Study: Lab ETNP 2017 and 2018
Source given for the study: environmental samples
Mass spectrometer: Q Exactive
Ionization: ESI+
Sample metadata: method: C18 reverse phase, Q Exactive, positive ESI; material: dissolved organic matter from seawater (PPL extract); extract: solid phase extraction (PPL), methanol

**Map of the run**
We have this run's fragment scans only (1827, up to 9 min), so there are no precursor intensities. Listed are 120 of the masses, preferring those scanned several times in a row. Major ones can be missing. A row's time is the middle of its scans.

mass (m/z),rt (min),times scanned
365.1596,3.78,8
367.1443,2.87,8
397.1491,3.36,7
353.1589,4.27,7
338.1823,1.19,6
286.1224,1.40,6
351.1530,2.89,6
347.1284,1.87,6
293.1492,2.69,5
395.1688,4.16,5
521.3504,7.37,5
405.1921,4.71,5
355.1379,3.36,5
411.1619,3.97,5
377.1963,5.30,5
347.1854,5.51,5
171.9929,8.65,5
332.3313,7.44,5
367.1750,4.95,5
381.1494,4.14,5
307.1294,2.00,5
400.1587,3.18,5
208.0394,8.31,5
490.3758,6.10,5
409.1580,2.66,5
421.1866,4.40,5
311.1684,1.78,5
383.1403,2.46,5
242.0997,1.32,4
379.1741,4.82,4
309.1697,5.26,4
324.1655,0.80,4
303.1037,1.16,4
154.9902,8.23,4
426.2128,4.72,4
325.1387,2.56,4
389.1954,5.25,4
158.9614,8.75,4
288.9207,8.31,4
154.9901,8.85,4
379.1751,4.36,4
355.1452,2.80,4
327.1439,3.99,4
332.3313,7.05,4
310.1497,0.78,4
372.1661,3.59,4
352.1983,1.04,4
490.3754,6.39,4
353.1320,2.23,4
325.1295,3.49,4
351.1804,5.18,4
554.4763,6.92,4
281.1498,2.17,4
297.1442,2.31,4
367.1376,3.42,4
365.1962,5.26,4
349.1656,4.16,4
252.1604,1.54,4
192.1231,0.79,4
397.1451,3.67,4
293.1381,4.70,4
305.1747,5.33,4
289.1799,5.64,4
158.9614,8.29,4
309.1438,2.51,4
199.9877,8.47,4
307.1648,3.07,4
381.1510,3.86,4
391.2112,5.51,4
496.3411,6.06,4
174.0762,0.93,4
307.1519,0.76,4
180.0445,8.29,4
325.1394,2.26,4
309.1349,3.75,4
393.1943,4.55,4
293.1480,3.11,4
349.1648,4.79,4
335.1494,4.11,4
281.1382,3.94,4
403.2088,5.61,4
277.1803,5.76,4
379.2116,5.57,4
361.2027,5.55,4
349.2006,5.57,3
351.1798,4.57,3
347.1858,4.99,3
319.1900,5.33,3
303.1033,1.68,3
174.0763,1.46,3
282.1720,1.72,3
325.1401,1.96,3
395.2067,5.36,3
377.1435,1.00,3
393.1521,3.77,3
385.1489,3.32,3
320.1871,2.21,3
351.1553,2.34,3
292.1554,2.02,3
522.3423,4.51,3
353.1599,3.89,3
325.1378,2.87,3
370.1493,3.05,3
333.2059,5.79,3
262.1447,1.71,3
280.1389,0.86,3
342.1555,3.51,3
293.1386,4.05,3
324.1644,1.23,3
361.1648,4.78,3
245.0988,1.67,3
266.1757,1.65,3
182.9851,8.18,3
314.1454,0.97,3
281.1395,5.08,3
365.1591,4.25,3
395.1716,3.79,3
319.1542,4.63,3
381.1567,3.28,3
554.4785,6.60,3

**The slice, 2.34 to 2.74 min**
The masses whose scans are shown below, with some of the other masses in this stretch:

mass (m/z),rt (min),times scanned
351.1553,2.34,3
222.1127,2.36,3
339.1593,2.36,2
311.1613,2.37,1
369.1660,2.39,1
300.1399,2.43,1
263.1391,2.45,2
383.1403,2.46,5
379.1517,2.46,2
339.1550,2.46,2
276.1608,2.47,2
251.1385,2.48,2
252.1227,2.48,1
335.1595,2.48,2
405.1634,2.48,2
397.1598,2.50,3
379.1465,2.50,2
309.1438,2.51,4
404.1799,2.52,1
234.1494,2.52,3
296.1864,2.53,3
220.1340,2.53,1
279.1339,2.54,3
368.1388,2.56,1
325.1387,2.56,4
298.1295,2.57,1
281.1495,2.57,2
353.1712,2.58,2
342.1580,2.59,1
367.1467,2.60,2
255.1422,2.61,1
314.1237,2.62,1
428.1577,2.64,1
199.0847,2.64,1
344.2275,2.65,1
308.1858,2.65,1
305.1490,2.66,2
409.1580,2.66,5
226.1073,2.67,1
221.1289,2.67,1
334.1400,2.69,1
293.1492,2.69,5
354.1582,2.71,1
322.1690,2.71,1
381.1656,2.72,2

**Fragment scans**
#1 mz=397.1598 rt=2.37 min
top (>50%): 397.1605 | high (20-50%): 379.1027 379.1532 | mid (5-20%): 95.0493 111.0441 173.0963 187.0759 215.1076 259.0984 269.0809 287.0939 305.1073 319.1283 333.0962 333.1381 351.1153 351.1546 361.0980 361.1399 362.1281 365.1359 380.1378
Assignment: Reads as calcium adduct ion (CaC18H31NO4S+).

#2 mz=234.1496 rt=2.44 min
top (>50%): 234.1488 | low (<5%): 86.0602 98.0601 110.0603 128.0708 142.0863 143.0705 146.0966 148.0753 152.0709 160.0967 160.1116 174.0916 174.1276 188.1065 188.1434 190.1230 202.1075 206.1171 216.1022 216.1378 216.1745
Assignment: The ion is C14H20NO2+.
Assigned peaks: 86.0602: C4H8NO+ | 98.0601: C5H8NO+ | 110.0603: C6H8NO+ | 128.0708: C6H10NO2+ | 142.0863: C7H12NO2+ loss of C7H8 | 146.0966: C10H12N+ loss of C4H8O2 | 148.0753: C9H10NO+ loss of C5H10O | 152.0709: C8H10NO2+ loss of C6H10 | 160.1116: C11H14N+ loss of C3H6O2 | 174.0916: C11H12NO+ loss of C3H8O | 174.1276: C12H16N+ loss of C2H4O2 | 188.1065: C12H14NO+ loss of C2H6O | 188.1434: C13H18N+ loss of CH2O2 | 190.1230: C12H16NO+ loss of C2H4O | 206.1171: C12H16NO2+ loss of C2H4 | 216.1378: C14H18NO+ loss of H2O | 234.1488: precursor

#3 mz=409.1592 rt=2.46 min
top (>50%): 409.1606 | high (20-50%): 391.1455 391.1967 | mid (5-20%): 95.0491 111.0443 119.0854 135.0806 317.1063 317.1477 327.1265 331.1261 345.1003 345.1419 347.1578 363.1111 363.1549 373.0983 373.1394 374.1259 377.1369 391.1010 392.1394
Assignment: Losses from the precursor: 2 H2O to 373.1394, CH2O2 to 363.1549. Fragments with one fitting formula: 135.0806 C9H11O+, 119.0854 C9H11+, 111.0443 C6H7O2+, 95.0491 C6H7O+.

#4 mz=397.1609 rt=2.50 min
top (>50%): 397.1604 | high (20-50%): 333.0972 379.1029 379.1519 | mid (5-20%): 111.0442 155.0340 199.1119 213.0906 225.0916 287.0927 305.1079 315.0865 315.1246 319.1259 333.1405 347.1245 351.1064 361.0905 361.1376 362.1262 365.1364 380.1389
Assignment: Reads as calcium adduct ion (CaC18H31NO4S+).

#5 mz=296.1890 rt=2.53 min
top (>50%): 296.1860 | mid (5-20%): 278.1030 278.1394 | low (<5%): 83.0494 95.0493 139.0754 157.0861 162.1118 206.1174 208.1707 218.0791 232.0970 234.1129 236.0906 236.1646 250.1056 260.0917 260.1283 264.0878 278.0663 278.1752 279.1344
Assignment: Fragments with one fitting formula: 95.0493 C6H7O+, 83.0494 C5H7O+.

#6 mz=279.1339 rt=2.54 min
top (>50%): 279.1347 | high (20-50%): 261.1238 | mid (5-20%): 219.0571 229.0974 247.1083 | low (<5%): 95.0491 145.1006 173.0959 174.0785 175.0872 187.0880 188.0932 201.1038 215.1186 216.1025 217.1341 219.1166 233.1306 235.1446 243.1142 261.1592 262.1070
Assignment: Best ion formula, uncertain: C14H19N2O4+. A better scan would help confirm this.
Assigned peaks: 175.0872: C10H11N2O+ | 217.1341: C13H17N2O+ loss of CH2O3 | 229.0974: C13H13N2O2+ | 235.1446: C13H19N2O2+ loss of CO2 | 247.1083: C13H15N2O3+ loss of CH4O | 261.1238: C14H17N2O3+ loss of H2O | 262.1070: C14H16NO4+ loss of NH3 | 279.1347: precursor

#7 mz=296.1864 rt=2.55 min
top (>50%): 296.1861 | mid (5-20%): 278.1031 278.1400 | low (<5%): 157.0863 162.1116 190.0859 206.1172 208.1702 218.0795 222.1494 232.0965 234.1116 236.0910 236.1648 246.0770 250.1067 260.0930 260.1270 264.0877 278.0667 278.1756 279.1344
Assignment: Best ion formula, uncertain: C16H26NO4+.

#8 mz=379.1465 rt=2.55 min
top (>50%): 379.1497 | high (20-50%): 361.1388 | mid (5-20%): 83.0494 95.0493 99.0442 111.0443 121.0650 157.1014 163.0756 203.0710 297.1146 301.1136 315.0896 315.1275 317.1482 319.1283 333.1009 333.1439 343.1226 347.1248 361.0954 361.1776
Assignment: Fragments with one fitting formula: 157.1014 C12H13+, 121.0650 C8H9O+, 111.0443 C6H7O2+, 99.0442 C5H7O2+, 95.0493 C6H7O+, 83.0494 C5H7O+.

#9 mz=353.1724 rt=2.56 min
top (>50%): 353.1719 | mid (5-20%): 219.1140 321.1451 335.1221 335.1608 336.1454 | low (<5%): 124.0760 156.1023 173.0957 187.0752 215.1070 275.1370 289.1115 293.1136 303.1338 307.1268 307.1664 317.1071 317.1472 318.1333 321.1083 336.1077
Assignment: Losses from the precursor: NH3 to 336.1454, H2O to 335.1608, CH2O2 to 307.1664. Fragments with one fitting formula: 156.1023 C8H14NO2+, 124.0760 C7H10NO+.

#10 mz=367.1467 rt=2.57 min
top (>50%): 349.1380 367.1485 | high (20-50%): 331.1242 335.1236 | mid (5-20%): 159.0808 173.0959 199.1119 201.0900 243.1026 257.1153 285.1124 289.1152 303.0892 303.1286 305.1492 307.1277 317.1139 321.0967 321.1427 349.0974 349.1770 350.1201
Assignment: Losses from the precursor: NH3 to 350.1201.

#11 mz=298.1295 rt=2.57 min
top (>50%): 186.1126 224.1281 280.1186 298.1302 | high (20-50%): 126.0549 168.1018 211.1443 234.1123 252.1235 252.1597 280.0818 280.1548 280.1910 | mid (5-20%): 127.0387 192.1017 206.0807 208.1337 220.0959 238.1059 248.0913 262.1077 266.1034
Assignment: Ion C14H20NO6+, likely [M+H]+ of C14H19NO6; structure open.
Assigned peaks: 126.0549: C6H8NO2+ | 127.0387: C6H7O3+ | 168.1018: C9H14NO2+ | 186.1126: C9H16NO3+ | 192.1017: C11H14NO2+ | 206.0807: C11H12NO3+ loss of C3H8O3 | 208.1337: C12H18NO2+ loss of C2H2O4 | 220.0959: C12H14NO3+ loss of C2H6O3 | 224.1281: C12H18NO3+ loss of C2H2O3 | 234.1123: C13H16NO3+ loss of CH2O2 + H2O | 248.0913: C13H14NO4+ | 252.1235: C13H18NO4+ loss of CH2O2 | 262.1077: C14H16NO4+ loss of 2 H2O | 266.1034: C13H16NO5+ loss of CH4O | 280.1186: C14H18NO5+ loss of H2O | 298.1302: precursor

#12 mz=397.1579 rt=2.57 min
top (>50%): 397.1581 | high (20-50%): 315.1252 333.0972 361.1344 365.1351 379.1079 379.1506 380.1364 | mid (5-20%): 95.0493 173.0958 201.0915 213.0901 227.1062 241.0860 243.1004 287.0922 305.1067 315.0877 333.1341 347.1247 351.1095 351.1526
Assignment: Reads as calcium adduct ion (CaC18H31NO4S+).

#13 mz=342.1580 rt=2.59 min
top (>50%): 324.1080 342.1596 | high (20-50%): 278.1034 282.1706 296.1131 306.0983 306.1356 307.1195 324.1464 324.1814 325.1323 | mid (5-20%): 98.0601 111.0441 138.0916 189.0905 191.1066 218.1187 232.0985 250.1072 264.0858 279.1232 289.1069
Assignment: Losses from the precursor: NH3 to 325.1323, H2O to 324.1464. Fragments with one fitting formula: 138.0916 C8H12NO+, 111.0441 C6H7O2+, 98.0601 C5H8NO+.

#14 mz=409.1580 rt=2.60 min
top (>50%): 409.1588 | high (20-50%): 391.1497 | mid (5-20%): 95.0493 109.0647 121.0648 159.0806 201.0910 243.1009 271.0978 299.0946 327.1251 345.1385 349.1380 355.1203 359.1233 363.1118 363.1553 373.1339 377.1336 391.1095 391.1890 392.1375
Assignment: Ranked ion formulas (unconfirmed): C20H26FN2O4S+, score 0.73. The first would be C20H25FN2O4S as [M+H]+. If C20H26FN2O4S+: peaks explained: 391.1497 C20H24FN2O3S+, 377.1336 C19H22FN2O3S+, 363.1553 C19H24FN2O2S+, 359.1233 C19H20FN2O2S+, 349.1380 C18H22FN2O2S+, 243.1009 C15H15O3+, 201.0910 C13H13O2+, 159.0806 C11H11O+, 121.0648 C8H9O+, 109.0647 C7H9O+. Losses from the precursor: C2H4O2 to 349.1380.

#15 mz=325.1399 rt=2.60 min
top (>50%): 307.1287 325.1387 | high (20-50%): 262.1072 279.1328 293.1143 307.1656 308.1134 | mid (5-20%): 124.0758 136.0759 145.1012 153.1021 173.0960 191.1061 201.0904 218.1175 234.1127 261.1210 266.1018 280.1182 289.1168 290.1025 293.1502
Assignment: Best ion formula, uncertain: C15H21N2O6+. A better scan would help confirm this.
Assigned peaks: 124.0758: C7H10NO+ | 136.0759: C8H10NO+ | 153.1021: C8H13N2O+ | 173.0960: C12H13O+ | 191.1061: C12H15O2+ | 201.0904: C13H13O2+ | 218.1175: C13H16NO2+ | 234.1127: C13H16NO3+ loss of C2H5NO3 | 262.1072: C14H16NO4+ loss of CH5NO2 | 266.1018: C13H16NO5+ loss of C2H5NO | 279.1328: C14H19N2O4+ loss of CH2O2 | 280.1182: C14H18NO5+ loss of CH3NO | 290.1025: C15H16NO5+ loss of H2O + NH3 | 293.1143: C14H17N2O5+ loss of CH4O | 307.1287: C15H19N2O5+ loss of H2O | 308.1134: C15H18NO6+ loss of NH3 | 325.1387: precursor

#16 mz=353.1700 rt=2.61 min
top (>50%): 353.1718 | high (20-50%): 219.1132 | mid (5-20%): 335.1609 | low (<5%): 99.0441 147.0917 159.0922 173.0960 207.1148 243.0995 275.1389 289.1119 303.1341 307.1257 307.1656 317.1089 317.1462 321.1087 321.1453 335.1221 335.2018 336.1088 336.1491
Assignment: Ranked ion formulas (unconfirmed): C17H25N2O6+, score 0.89. The first would be C17H24N2O6 as [M+H]+. If C17H25N2O6+: assigned product ions: 335.1609 C17H23N2O5+, 321.1453 C16H21N2O5+, 307.1656 C16H23N2O4+, 303.1341 C16H19N2O4+, 219.1132 C12H15N2O2+, 173.0960 C12H13O+, 159.0922 C10H11N2+, 147.0917 C9H11N2+.

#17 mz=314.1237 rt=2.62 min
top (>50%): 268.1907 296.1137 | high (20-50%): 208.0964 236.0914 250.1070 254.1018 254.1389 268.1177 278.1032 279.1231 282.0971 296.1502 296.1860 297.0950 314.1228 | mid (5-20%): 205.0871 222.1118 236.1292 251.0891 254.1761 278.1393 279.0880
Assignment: The ion is C14H20NO7+.
Assigned peaks: 208.0964: C11H14NO3+ | 222.1118: C12H16NO3+ loss of C2H4O4 | 236.0914: C12H14NO4+ loss of C2H6O3 | 236.1292: C13H18NO3+ loss of CH2O4 | 250.1070: C13H16NO4+ loss of CH2O2 + H2O | 254.1018: C12H16NO5+ loss of C2H4O2 | 268.1177: C13H18NO5+ loss of CH2O2 | 278.1032: C14H16NO5+ loss of 2 H2O | 282.0971: C13H16NO6+ loss of CH4O | 296.1137: C14H18NO6+ loss of H2O | 314.1228: precursor

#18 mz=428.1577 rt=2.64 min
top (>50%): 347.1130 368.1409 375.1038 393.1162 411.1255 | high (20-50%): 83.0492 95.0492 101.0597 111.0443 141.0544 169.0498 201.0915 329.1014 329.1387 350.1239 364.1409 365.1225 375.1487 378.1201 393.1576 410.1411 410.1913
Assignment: Losses from the precursor: CH2O2 + H2O to 364.1409. Fragments with one fitting formula: 141.0544 C7H9O3+, 111.0443 C6H7O2+, 101.0597 C5H9O2+, 95.0492 C6H7O+, 83.0492 C5H7O+.

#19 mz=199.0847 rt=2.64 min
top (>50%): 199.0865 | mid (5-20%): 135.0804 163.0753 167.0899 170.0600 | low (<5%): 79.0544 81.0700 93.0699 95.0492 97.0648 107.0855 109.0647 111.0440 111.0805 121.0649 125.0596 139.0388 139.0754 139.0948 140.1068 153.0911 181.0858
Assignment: Fragments with one fitting formula: 139.0388 C7H7O3+, 135.0804 C9H11O+, 125.0596 C7H9O2+, 121.0649 C8H9O+, 109.0647 C7H9O+, 107.0855 C8H11+, 97.0648 C6H9O+, 95.0492 C6H7O+, 93.0699 C7H9+, 81.0700 C6H9+, 79.0544 C6H7+.

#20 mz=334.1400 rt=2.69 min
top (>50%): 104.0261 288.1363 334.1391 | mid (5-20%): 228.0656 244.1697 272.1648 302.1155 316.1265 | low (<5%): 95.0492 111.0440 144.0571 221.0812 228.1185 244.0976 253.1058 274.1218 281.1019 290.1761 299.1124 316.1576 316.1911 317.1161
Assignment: Reads as metal adduct ion.

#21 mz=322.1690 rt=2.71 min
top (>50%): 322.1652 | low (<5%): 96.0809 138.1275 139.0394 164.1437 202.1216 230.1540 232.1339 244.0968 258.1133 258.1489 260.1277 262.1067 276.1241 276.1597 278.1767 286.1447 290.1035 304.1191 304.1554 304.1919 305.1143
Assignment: Reads as calcium adduct ion (CaC16H28NO3+).

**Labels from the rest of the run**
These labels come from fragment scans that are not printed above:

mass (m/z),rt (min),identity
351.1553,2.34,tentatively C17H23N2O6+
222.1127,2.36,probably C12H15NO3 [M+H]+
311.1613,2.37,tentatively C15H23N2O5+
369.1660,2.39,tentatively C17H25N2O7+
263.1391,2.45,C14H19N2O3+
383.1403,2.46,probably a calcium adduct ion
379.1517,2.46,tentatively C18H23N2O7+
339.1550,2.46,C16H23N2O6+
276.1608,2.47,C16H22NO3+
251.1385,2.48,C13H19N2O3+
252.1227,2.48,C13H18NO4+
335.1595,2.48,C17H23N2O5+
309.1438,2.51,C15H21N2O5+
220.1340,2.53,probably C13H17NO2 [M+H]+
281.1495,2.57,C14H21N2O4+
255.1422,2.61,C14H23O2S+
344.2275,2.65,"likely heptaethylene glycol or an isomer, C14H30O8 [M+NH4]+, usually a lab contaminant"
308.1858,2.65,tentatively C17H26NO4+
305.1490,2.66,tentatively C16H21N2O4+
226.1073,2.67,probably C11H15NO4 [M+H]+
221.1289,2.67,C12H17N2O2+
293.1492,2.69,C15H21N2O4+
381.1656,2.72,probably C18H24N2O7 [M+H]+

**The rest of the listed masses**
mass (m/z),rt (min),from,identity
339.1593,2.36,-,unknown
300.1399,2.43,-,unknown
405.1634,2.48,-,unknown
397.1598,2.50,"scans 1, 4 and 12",probably a calcium adduct ion
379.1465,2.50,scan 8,unknown
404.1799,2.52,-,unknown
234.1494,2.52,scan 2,C14H20NO2+
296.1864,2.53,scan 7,tentatively C16H26NO4+
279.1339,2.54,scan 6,tentatively C14H19N2O4+
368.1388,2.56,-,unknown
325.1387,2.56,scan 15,tentatively C15H21N2O6+
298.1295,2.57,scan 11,probably C14H19NO6 [M+H]+
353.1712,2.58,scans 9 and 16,unknown
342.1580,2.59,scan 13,unknown
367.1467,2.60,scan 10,unknown
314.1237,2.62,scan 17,C14H20NO7+
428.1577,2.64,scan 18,unknown
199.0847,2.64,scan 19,unknown
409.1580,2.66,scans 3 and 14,unknown
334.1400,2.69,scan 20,probably a metal adduct ion
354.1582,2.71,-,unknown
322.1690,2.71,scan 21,probably a calcium adduct ion